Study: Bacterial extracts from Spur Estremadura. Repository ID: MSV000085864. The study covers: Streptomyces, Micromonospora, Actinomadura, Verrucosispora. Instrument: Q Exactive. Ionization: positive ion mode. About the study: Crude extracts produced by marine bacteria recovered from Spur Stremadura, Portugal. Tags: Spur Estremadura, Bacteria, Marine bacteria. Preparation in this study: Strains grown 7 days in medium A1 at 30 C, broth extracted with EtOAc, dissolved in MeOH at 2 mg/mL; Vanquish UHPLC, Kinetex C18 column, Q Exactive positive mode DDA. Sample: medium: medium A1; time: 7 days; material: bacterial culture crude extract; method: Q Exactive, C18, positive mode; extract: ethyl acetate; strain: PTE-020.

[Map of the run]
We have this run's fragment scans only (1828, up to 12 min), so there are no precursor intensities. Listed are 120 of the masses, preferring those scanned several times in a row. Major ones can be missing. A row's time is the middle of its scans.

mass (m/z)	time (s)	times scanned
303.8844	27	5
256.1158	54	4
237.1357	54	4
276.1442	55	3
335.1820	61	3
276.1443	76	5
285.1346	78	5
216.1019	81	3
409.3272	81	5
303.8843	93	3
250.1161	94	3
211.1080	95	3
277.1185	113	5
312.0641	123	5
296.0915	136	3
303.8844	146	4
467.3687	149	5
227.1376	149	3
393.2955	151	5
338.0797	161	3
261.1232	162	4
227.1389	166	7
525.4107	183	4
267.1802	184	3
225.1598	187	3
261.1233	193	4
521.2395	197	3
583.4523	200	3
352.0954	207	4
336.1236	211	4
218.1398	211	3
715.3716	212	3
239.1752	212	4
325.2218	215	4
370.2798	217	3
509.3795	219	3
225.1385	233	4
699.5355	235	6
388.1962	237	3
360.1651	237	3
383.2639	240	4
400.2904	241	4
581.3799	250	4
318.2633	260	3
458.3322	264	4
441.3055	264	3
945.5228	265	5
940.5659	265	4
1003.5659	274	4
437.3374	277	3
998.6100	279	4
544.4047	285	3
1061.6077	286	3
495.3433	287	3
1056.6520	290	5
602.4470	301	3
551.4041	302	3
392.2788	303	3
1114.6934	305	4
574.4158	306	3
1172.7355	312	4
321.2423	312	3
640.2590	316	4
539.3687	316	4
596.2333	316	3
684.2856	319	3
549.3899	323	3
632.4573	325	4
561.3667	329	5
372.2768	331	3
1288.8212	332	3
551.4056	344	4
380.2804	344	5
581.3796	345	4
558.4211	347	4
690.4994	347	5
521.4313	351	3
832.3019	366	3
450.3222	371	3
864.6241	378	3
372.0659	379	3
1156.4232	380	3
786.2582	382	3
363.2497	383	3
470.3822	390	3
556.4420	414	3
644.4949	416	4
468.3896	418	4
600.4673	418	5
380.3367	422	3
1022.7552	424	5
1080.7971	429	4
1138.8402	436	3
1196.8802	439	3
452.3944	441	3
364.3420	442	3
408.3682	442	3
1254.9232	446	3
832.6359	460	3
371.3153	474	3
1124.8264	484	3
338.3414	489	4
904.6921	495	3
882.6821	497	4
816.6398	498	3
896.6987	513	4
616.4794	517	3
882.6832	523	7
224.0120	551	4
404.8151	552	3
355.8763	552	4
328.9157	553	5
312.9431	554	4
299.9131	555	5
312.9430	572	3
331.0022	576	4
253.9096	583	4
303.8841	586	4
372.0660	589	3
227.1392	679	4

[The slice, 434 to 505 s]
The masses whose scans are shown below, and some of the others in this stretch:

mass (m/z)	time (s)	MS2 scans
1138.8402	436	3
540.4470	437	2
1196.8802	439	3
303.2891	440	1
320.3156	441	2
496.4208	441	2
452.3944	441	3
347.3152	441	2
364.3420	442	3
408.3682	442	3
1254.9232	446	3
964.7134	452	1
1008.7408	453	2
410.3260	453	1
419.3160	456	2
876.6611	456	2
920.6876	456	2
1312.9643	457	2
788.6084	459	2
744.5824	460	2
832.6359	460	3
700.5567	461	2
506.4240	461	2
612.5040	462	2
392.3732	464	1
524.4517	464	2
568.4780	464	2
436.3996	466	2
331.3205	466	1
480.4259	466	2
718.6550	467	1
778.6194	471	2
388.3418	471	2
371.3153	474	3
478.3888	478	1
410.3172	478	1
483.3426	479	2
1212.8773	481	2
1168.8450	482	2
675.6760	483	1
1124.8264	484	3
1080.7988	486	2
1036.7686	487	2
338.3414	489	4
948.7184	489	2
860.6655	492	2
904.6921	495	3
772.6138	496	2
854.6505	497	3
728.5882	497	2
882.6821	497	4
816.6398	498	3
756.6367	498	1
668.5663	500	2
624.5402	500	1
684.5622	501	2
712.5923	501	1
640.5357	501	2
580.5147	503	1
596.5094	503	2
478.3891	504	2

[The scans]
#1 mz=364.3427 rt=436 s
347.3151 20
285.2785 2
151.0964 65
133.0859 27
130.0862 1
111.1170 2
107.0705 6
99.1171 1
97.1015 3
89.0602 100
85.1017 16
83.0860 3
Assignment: [M+NH4]+ of C20H42O4; a weak lead is 2-[2-(2-tetradecoxyethoxy)ethoxy]ethanol, CCCCCCCCCCCCCCOCCOCCOCCO or something close to it. Estimated probability 0.61. Class: Organooxygen compounds.
Peaks:
  347.3151: C20H43O4+ (NH3 lost)
  151.0964: C6H15O4+
  107.0705: C4H11O3+
  85.1017: C6H13+

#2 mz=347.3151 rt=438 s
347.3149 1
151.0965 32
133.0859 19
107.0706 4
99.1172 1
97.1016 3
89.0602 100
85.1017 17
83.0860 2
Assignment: Comes out with scan 1, and the two masses fit one molecule, C20H42O4, as [M+NH4]+ there and [M+H]+ here. The ion is then C20H43O4+.
Peaks:
  347.3149: C20H43O4+ precursor
  151.0965: C6H15O4+
  107.0706: C4H11O3+
  85.1017: C6H13+

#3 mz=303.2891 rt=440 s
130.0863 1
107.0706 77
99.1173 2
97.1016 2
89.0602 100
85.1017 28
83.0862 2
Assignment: Composition C18H39O3+; not identified further. Estimated probability 1.00.
Peaks:
  107.0706: C4H11O3+
  85.1017: C6H13+

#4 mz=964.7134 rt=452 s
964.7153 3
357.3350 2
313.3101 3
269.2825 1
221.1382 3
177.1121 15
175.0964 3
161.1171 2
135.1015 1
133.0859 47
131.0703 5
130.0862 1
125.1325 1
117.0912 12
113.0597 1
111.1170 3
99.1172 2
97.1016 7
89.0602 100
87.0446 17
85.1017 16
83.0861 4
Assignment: C48H102NO17+; most likely C48H98O17 as [M+NH4]+. No structure assigned. Estimated probability 0.96.
Peaks:
  964.7153: C48H102NO17+ precursor
  177.1121: C8H17O4+
  133.0859: C6H13O3+
  131.0703: C6H11O3+
  117.0912: C6H13O2+
  97.1016: C7H13+
  89.0602: C4H9O2+
  87.0446: C4H7O2+
  85.1017: C6H13+
  83.0861: C6H11+

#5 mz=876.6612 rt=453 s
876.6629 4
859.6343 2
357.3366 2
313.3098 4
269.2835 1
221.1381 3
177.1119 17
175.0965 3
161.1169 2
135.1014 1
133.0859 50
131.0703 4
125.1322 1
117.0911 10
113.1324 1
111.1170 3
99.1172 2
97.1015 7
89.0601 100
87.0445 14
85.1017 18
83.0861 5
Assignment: C44H94NO15+; most likely C44H90O15 as [M+NH4]+. No structure assigned. Estimated probability 0.96. Class: Organooxygen compounds.
Peaks:
  876.6629: C44H94NO15+ precursor
  177.1119: C8H17O4+
  133.0859: C6H13O3+
  131.0703: C6H11O3+
  117.0911: C6H13O2+
  97.1015: C7H13+
  89.0601: C4H9O2+
  87.0445: C4H7O2+
  85.1017: C6H13+
  83.0861: C6H11+
Possible structures for C44H90O15 [M+NH4]+ (probability):
  CCCCCCCCCCCCCCCCOCCOCCOCCOCCOCCOCCOCCOCCOCCOCCOCCOCCOCCOCCO, p=0.43
  other, p=0.57

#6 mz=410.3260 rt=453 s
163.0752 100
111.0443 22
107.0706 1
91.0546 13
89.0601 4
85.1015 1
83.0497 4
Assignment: Tentative composition C24H44NO4+. Estimated probability 0.88.
Peaks:
  163.0752: C10H11O2+
  111.0443: C6H7O2+
  91.0546: C7H7+
  83.0497: C5H7O+

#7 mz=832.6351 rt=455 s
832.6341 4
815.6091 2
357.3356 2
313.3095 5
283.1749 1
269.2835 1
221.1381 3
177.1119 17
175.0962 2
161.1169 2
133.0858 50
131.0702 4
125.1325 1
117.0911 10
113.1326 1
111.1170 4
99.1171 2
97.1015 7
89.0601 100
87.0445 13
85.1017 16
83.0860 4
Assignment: C42H90NO14+; most likely C42H86O14 as [M+NH4]+. No structure assigned. Estimated probability 0.96. Class: Organooxygen compounds.
Peaks:
  832.6341: C42H90NO14+ precursor
  313.3095: C20H41O2+
  177.1119: C8H17O4+
  133.0858: C6H13O3+
  131.0702: C6H11O3+
  117.0911: C6H13O2+
  97.1015: C7H13+
  89.0601: C4H9O2+
  87.0445: C4H7O2+
  85.1017: C6H13+
  83.0860: C6H11+

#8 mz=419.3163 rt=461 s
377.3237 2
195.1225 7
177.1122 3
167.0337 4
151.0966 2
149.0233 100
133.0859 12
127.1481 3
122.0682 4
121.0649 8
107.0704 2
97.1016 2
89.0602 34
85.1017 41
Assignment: C26H43O4+; most likely C26H42O4 as [M+H]+. No structure assigned. Estimated probability 0.93.
Peaks:
  167.0337: C8H7O4+
  149.0233: C8H5O3+
  121.0649: C8H9O+
  85.1017: C6H13+
Possible structures for C26H42O4 [M+H]+ (probability):
  Diisononyl phthalate, CC(C)CCCCCCOC(=O)c1ccccc1C(=O)OCCCCCCC(C)C, p=0.35
  other, p=0.65

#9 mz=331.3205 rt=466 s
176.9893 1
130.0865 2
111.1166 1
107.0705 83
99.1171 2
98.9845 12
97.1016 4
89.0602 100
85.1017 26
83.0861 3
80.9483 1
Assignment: C20H43O3+; most likely C20H42O3 as [M+H]+. No structure assigned. Estimated probability 0.99.
Peaks:
  107.0705: C4H11O3+
  85.1017: C6H13+
Possible structures for C20H42O3 [M+H]+ (probability):
  2-(2-hexadecoxyethoxy)ethanol, CCCCCCCCCCCCCCCCOCCOCCO, p=0.46
  1-O-hexadecyl-2-O-methyl-glycerol, CCCCCCCCCCCCCCCCOCC(CO)OC, p=0.06
  other, p=0.48

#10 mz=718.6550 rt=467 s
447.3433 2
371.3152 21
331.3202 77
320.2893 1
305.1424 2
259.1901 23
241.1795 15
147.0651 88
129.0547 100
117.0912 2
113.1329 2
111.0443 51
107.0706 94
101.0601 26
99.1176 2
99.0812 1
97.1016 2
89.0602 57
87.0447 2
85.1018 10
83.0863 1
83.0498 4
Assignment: The ion is best explained as C42H88NO7+.
Peaks:
  371.3152: C22H43O4+
  331.3202: C20H43O3+
  259.1901: C14H27O4+
  241.1795: C14H25O3+
  147.0651: C6H11O4+
  129.0547: C6H9O3+
  111.0443: C6H7O2+
  107.0706: C4H11O3+
  101.0601: C5H9O2+
  85.1018: C6H13+
  83.0498: C5H7O+

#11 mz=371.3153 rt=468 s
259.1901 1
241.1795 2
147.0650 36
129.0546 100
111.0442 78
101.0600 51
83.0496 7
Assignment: [M+H]+, C22H42O4, C(C)CCC(CC)COC(=O)CCCCC(=O)OCC(CC)CCCC, Di(2-ethylhexyl) adipate [level 2]. Compound class: Lipids and lipid-like molecules / Fatty Acyls.
Peaks:
  259.1901: C14H27O4+ (piece *OC(=O)CCCCC(=O)OCC(CC)CCCC)
  241.1795: C14H25O3+ (piece *C(=O)CCCCC(=O)OCC(CC)CCCC)
  147.0650: C6H11O4+
  129.0546: C6H9O3+
  111.0442: C6H7O2+
  101.0600: C5H9O2+
  83.0496: C5H7O+

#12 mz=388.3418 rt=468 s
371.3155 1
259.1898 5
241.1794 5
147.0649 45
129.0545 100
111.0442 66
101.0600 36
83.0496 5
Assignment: Comes out with scan 11, and the two masses fit one molecule, C22H42O4, as [M+H]+ there and [M+NH4]+ here. That would make the ion C22H46NO4+.
Peaks:
  259.1898: C14H27O4+
  147.0649: C6H11O4+
  129.0545: C6H9O3+
  111.0442: C6H7O2+
  101.0600: C5H9O2+
  83.0496: C5H7O+

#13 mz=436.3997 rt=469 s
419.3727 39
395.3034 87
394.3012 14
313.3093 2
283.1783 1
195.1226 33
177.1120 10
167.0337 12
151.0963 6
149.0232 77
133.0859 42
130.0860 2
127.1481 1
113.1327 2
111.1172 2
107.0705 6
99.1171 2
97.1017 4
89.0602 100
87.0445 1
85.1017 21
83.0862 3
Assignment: C24H54NO5+; most likely C24H50O5 as [M+NH4]+. No structure assigned. Estimated probability 0.99. Class: Organooxygen compounds.
Peaks:
  419.3727: C24H51O5+ (NH3 lost)
  195.1226: C8H19O5+
  151.0963: C6H15O4+
  107.0705: C4H11O3+
  97.1017: C7H13+
  85.1017: C6H13+
Possible structures for C24H50O5 [M+NH4]+ (probability):
  2-[2-[2-(2-hexadecoxyethoxy)ethoxy]ethoxy]ethanol, CCCCCCCCCCCCCCCCOCCOCCOCCOCCO, p=0.48
  other, p=0.52

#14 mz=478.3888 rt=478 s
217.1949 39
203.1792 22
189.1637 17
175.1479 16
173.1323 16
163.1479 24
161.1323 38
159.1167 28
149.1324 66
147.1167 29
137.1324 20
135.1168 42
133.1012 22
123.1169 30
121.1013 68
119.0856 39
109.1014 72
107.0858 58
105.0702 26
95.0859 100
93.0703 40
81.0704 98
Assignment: Composition C29H52NO4+; not identified further. Estimated probability 0.99.
Peaks:
  217.1949: C16H25+
  203.1792: C15H23+
  189.1637: C14H21+
  175.1479: C13H19+
  173.1323: C13H17+
  163.1479: C12H19+
  161.1323: C12H17+
  159.1167: C12H15+
  149.1324: C11H17+
  147.1167: C11H15+
  137.1324: C10H17+
  135.1168: C10H15+
  133.1012: C10H13+
  123.1169: C9H15+
  121.1013: C9H13+
  119.0856: C9H11+
  109.1014: C8H13+
  107.0858: C8H11+
  105.0702: C8H9+
  95.0859: C7H11+
  93.0703: C7H9+
  81.0704: C6H9+

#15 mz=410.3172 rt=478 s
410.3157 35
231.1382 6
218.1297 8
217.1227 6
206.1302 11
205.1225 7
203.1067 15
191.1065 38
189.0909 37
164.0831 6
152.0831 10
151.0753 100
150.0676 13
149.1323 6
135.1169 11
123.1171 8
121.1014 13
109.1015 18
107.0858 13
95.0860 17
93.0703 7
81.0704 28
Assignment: Level 4: C28H42O2+.
Peaks:
  410.3157: C28H42O2+ precursor
  231.1382: C15H19O2+
  217.1227: C14H17O2+
  206.1302: C13H18O2+•
  205.1225: C13H17O2+
  203.1067: C13H15O2+
  191.1065: C12H15O2+
  189.0909: C12H13O2+
  151.0753: C9H11O2+
  150.0676: C9H10O2+•
  149.1323: C11H17+
  135.1169: C10H15+
  123.1171: C9H15+
  121.1014: C9H13+
  109.1015: C8H13+
  107.0858: C8H11+
  95.0860: C7H11+
  93.0703: C7H9+
  81.0704: C6H9+

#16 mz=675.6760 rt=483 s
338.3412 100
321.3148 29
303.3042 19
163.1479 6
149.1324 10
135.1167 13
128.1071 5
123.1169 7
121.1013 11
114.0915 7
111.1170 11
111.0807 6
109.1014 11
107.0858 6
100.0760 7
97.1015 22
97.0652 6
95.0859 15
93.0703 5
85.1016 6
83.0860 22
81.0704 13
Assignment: Composition C44H87N2O2+; not identified further. Estimated probability 0.99. Class: Fatty Acyls.
Peaks:
  338.3412: C22H44NO+
  321.3148: C22H41O+
  303.3042: C22H39+
  163.1479: C12H19+
  149.1324: C11H17+
  135.1167: C10H15+
  128.1071: C7H14NO+
  123.1169: C9H15+
  121.1013: C9H13+
  114.0915: C6H12NO+
  111.1170: C8H15+
  111.0807: C7H11O+
  109.1014: C8H13+
  107.0858: C8H11+
  100.0760: C5H10NO+
  97.1015: C7H13+
  97.0652: C6H9O+
  95.0859: C7H11+
  93.0703: C7H9+
  85.1016: C6H13+
  83.0860: C6H11+
  81.0704: C6H9+

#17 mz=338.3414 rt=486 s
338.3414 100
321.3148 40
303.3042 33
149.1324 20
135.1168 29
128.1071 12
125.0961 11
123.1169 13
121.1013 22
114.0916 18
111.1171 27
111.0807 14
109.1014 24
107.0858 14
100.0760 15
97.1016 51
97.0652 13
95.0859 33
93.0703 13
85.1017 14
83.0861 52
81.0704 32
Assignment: Composition C22H44NO+; not identified further. Estimated probability 1.00. Class: Fatty Acyls. May be an in-source fragment.
Peaks:
  338.3414: C22H44NO+ precursor
  321.3148: C22H41O+ (NH3 lost)
  303.3042: C22H39+ (H2O + NH3 lost)
  149.1324: C11H17+
  135.1168: C10H15+
  128.1071: C7H14NO+
  125.0961: C8H13O+
  123.1169: C9H15+
  121.1013: C9H13+
  114.0916: C6H12NO+
  111.1171: C8H15+
  111.0807: C7H11O+
  109.1014: C8H13+
  107.0858: C8H11+
  100.0760: C5H10NO+
  97.1016: C7H13+
  97.0652: C6H9O+
  95.0859: C7H11+
  93.0703: C7H9+
  85.1017: C6H13+
  83.0861: C6H11+
  81.0704: C6H9+

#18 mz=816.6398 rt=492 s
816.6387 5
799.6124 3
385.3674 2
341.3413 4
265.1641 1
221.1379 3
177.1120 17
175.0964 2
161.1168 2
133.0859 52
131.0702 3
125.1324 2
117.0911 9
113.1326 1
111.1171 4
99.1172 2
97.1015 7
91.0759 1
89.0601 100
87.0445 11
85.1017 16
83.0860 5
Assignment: C42H90NO13+; most likely C42H86O13 as [M+NH4]+. No structure assigned. Estimated probability 0.97. Class: Organooxygen compounds.
Peaks:
  816.6387: C42H90NO13+ precursor
  177.1120: C8H17O4+
  133.0859: C6H13O3+
  117.0911: C6H13O2+
  111.1171: C8H15+
  97.1015: C7H13+
  89.0601: C4H9O2+
  87.0445: C4H7O2+
  85.1017: C6H13+
  83.0860: C6H11+

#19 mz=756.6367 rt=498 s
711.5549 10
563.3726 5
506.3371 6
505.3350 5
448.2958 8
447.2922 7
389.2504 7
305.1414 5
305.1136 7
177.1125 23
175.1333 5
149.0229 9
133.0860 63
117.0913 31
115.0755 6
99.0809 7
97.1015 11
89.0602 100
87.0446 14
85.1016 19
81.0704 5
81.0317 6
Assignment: By mass alone: 133.0860 C6H13O3+, 117.0913 C6H13O2+, 115.0755 C6H11O2+, 99.0809 C6H11O+, 97.1015 C7H13+, 89.0602 C4H9O2+, 87.0446 C4H7O2+, 85.1016 C6H13+, 81.0704 C6H9+. Formula: undetermined. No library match.

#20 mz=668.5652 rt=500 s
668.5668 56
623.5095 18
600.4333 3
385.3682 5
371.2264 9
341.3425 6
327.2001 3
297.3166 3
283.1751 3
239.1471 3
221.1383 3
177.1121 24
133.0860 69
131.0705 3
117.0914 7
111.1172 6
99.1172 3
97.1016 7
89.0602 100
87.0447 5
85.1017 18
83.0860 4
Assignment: C36H78NO9+; most likely C36H74O9 as [M+NH4]+. No structure assigned. Estimated probability 0.84. Class: Organooxygen compounds.
Peaks:
  668.5668: C36H78NO9+ precursor
  623.5095: C34H71O9+ (C2H7N lost)
  371.2264: C16H35O9+
  341.3425: C22H45O2+
  117.0914: C6H13O2+
  111.1172: C8H15+
  97.1016: C7H13+
  87.0447: C4H7O2+
  85.1017: C6H13+
Possible structures for C36H74O9 [M+NH4]+ (probability):
  CCCCCCCCCCOCCOCCOCCOCCOCCOCCOCCOCCOCCCCCCCCCC, p=0.26
  CCCCCCCCCCCCCCCCCCCCOCCOCCOCCOCCOCCOCCOCCOCCO (in silico), p=0.07
  other, p=0.67

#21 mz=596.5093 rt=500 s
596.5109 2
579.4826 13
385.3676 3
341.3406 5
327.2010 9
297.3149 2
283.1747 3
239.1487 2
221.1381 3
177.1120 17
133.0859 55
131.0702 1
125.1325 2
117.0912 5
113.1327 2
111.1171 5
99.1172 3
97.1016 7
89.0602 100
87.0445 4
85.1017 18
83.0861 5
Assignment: C32H70NO8+; most likely C32H66O8 as [M+NH4]+. No structure assigned. Estimated probability 0.97. Class: Organooxygen compounds.
Peaks:
  596.5109: C32H70NO8+ precursor
  579.4826: C32H67O8+ (NH3 lost)
  327.2010: C14H31O8+
  117.0912: C6H13O2+
  111.1171: C8H15+
  97.1016: C7H13+
  85.1017: C6H13+
  83.0861: C6H11+
Possible structures for C32H66O8 [M+NH4]+ (probability):
  CCCCCCCCCCCCCCCCCCOCCOCCOCCOCCOCCOCCOCCO, p=0.51
  other, p=0.49

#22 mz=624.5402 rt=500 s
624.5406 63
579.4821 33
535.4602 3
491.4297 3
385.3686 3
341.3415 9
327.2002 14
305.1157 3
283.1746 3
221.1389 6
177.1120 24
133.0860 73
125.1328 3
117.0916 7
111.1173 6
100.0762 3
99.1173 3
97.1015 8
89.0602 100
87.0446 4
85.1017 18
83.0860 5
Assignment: C34H74NO8+; most likely C34H70O8 as [M+NH4]+. No structure assigned. Estimated probability 0.96. Class: Organooxygen compounds.
Peaks:
  624.5406: C34H74NO8+ precursor
  579.4821: C32H67O8+ (C2H7N lost)
  341.3415: C22H45O2+
  327.2002: C14H31O8+
  117.0916: C6H13O2+
  111.1173: C8H15+
  97.1015: C7H13+
  87.0446: C4H7O2+
  85.1017: C6H13+
  83.0860: C6H11+
Possible structures for C34H70O8 [M+NH4]+ (probability):
  CCCCCCCCCCCCCCCCCCCCOCCOCCOCCOCCOCCOCCOCCO (in silico), p=0.16
  CC(C)CCCC(C)CCCC(C)CCCC(C)CCOCCOCCOCCOCCOCCOCCOCCO, p=0.06
  other, p=0.78

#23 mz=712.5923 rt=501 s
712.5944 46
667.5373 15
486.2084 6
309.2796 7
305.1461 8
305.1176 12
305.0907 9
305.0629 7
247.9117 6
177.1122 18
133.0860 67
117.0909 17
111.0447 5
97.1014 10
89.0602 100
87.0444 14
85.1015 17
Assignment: Tentative composition C38H82NO10+. Estimated probability 0.58.
Peaks:
  712.5944: C38H82NO10+ precursor
  667.5373: C36H75O10+ (C2H7N lost)
  309.2796: C20H37O2+
  117.0909: C6H13O2+
  111.0447: C6H7O2+
  97.1014: C7H13+
  87.0444: C4H7O2+
  85.1015: C6H13+
Possible structures for C38H78O10 [M+NH4]+ (probability):
  CCCCCCCCCCOCCOCCOCCOCCOCCOCCOCCOCCOCCOCCCCCCCCCC, p=0.20
  CCCCCCCCCCCCCCCCCCCCOCCOCCOCCOCCOCCOCCOCCOCCOCCO (in silico), p=0.06
  other, p=0.74

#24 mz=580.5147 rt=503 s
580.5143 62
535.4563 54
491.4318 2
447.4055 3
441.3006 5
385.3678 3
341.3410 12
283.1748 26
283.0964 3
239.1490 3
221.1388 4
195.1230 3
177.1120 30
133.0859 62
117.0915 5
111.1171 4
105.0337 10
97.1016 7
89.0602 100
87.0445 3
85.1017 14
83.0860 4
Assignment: C32H70NO7+; most likely C32H66O7 as [M+NH4]+. No structure assigned. Estimated probability 0.84.
Peaks:
  580.5143: C32H70NO7+ precursor
  535.4563: C30H63O7+ (C2H7N lost)
  283.1748: C12H27O7+
  117.0915: C6H13O2+
  105.0337: C7H5O+
  97.1016: C7H13+
  85.1017: C6H13+
Possible structures for C32H66O7 [M+NH4]+ (probability):
  CCCCCCCCCCCCCCCCCCCCOCCOCCOCCOCCOCCOCCO (in silico), p=0.16
  CCCCCCCCCCCCCCCCCCOCCOCCOCCOCCOCCOCCOCC, p=0.03
  other, p=0.81

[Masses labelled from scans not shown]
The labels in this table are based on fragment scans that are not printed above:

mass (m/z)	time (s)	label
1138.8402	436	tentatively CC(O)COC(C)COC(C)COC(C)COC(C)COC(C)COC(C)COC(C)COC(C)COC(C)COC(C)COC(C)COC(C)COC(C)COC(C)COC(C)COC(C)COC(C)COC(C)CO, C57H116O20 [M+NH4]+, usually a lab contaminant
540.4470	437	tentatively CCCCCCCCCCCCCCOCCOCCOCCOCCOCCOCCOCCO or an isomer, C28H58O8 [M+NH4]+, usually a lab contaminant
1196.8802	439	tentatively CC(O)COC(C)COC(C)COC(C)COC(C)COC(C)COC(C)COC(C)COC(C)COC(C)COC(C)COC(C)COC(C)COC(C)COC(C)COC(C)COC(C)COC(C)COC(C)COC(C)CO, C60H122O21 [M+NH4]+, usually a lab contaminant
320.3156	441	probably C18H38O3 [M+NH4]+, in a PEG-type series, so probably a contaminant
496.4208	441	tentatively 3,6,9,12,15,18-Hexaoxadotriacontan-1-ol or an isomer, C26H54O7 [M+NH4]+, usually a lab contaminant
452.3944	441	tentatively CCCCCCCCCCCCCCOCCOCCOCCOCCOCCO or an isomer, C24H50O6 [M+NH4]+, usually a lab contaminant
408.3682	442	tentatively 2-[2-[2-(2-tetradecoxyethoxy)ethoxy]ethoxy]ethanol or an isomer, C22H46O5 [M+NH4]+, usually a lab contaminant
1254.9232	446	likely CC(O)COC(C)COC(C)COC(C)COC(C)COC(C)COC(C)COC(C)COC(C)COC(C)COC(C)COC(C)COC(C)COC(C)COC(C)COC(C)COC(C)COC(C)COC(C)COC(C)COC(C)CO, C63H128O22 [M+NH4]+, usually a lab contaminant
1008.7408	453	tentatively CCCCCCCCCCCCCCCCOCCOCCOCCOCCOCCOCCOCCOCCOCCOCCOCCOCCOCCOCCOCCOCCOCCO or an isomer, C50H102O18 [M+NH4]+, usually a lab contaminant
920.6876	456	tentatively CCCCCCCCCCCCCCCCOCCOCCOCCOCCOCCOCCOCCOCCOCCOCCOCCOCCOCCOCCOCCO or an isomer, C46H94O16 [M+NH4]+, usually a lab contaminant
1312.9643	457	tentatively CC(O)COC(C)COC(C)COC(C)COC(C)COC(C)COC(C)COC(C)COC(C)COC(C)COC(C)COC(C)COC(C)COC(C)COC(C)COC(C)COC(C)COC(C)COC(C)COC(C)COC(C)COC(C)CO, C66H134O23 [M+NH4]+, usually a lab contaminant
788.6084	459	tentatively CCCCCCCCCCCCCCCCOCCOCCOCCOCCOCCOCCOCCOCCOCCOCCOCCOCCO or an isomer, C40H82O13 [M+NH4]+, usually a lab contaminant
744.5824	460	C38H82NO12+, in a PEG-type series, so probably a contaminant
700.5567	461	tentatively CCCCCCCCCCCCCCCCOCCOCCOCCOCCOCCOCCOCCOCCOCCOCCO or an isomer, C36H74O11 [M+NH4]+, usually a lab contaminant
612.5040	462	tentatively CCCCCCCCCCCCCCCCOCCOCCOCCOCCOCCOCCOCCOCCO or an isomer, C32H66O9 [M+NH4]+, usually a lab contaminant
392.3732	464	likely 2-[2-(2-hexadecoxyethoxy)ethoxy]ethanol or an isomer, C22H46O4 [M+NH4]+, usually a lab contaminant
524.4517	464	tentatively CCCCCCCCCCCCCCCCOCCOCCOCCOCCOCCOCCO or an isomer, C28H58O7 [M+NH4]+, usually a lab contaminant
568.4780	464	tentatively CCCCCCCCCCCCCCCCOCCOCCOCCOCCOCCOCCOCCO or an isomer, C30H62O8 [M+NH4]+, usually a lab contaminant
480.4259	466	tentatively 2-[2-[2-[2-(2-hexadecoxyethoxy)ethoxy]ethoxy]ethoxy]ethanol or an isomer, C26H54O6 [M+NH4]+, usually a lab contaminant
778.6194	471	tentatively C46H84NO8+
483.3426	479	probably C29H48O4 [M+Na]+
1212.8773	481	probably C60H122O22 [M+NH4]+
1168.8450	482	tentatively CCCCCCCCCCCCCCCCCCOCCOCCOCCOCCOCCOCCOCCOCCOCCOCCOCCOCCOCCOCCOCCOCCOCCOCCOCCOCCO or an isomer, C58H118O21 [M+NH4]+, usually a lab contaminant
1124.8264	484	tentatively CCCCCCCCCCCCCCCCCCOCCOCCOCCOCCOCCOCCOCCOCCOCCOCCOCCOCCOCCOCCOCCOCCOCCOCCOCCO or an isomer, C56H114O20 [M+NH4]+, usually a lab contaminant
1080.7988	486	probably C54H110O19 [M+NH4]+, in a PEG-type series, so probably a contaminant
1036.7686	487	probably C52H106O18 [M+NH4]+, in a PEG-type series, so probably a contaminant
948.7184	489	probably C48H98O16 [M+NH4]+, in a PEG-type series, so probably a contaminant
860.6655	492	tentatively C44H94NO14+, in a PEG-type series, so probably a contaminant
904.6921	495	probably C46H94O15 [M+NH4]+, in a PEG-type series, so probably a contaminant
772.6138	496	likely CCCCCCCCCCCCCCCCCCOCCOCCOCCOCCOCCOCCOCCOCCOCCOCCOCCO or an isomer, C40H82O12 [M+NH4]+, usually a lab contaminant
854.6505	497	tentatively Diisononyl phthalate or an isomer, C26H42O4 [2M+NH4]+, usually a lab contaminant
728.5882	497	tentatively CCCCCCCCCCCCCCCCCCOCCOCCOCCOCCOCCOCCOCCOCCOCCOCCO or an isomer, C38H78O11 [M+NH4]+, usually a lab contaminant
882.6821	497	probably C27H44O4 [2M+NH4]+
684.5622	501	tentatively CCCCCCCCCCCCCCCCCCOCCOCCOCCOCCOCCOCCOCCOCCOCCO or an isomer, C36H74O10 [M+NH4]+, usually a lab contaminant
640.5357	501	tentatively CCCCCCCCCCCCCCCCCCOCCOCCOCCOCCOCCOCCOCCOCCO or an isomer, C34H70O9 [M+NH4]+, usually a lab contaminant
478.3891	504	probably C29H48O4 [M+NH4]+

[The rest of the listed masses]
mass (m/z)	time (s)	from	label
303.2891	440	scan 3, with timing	probably [M+H]+ of the molecule that gives 320.3156 (C18H38O3), in a PEG-type series, so probably a contaminant
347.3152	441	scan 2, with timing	probably [M+H]+ of the molecule that gives 364.3420 (tentatively 2-[2-(2-tetradecoxyethoxy)ethoxy]ethanol or an isomer), usually a lab contaminant
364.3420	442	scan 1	tentatively 2-[2-(2-tetradecoxyethoxy)ethoxy]ethanol or an isomer, C20H42O4 [M+NH4]+, usually a lab contaminant
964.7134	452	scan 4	probably C48H98O17 [M+NH4]+, in a PEG-type series, so probably a contaminant
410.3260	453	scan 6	tentatively C24H44NO4+
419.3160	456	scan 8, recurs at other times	probably C26H42O4 [M+H]+ (perhaps background, or a peak's tail)
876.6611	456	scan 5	probably C44H90O15 [M+NH4]+, in a PEG-type series, so probably a contaminant
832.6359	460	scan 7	probably C42H86O14 [M+NH4]+, in a PEG-type series, so probably a contaminant
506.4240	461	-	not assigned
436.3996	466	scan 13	probably C24H50O5 [M+NH4]+, in a PEG-type series, so probably a contaminant
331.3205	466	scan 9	probably C20H42O3 [M+H]+
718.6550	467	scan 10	C42H88NO7+
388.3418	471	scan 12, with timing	probably [M+NH4]+ of the molecule that gives 371.3153 (putatively Di(2-ethylhexyl) adipate), usually a lab contaminant
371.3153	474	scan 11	putatively Di(2-ethylhexyl) adipate, C22H42O4 [M+H]+, usually a lab contaminant
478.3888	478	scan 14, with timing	probably [M+NH4]+ of the molecule that gives 483.3426 (C29H48O4)
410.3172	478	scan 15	C28H42O2+
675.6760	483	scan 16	C44H87N2O2+
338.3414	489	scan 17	C22H44NO+
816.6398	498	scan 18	probably C42H86O13 [M+NH4]+, in a PEG-type series, so probably a contaminant
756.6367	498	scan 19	not assigned
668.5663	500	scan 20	probably C36H74O9 [M+NH4]+, in a PEG-type series, so probably a contaminant
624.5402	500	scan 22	probably C34H70O8 [M+NH4]+, in a PEG-type series, so probably a contaminant
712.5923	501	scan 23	tentatively C38H82NO10+, in a PEG-type series, so probably a contaminant
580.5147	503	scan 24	probably C32H66O7 [M+NH4]+, in a PEG-type series, so probably a contaminant
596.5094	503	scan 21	probably C32H66O8 [M+NH4]+, in a PEG-type series, so probably a contaminant

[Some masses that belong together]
- At 441 s, 2 masses probably come from one molecule, C18H38O3, in a PEG-type series, so probably a contaminant: 320.3156 [M+NH4]+ and 303.2891 [M+H]+.
- At 442 s, 2 masses probably come from one molecule, tentatively 2-[2-(2-tetradecoxyethoxy)ethoxy]ethanol or an isomer (C20H42O4), usually a lab contaminant: 364.3420 [M+NH4]+ and 347.3152 [M+H]+.
- At 474 s, 2 masses probably come from one molecule, putatively Di(2-ethylhexyl) adipate (C22H42O4), usually a lab contaminant: 371.3153 [M+H]+ and 388.3418 [M+NH4]+.
- At 479 s, 2 masses probably come from one molecule, C29H48O4: 483.3426 [M+Na]+ and 478.3888 [M+NH4]+.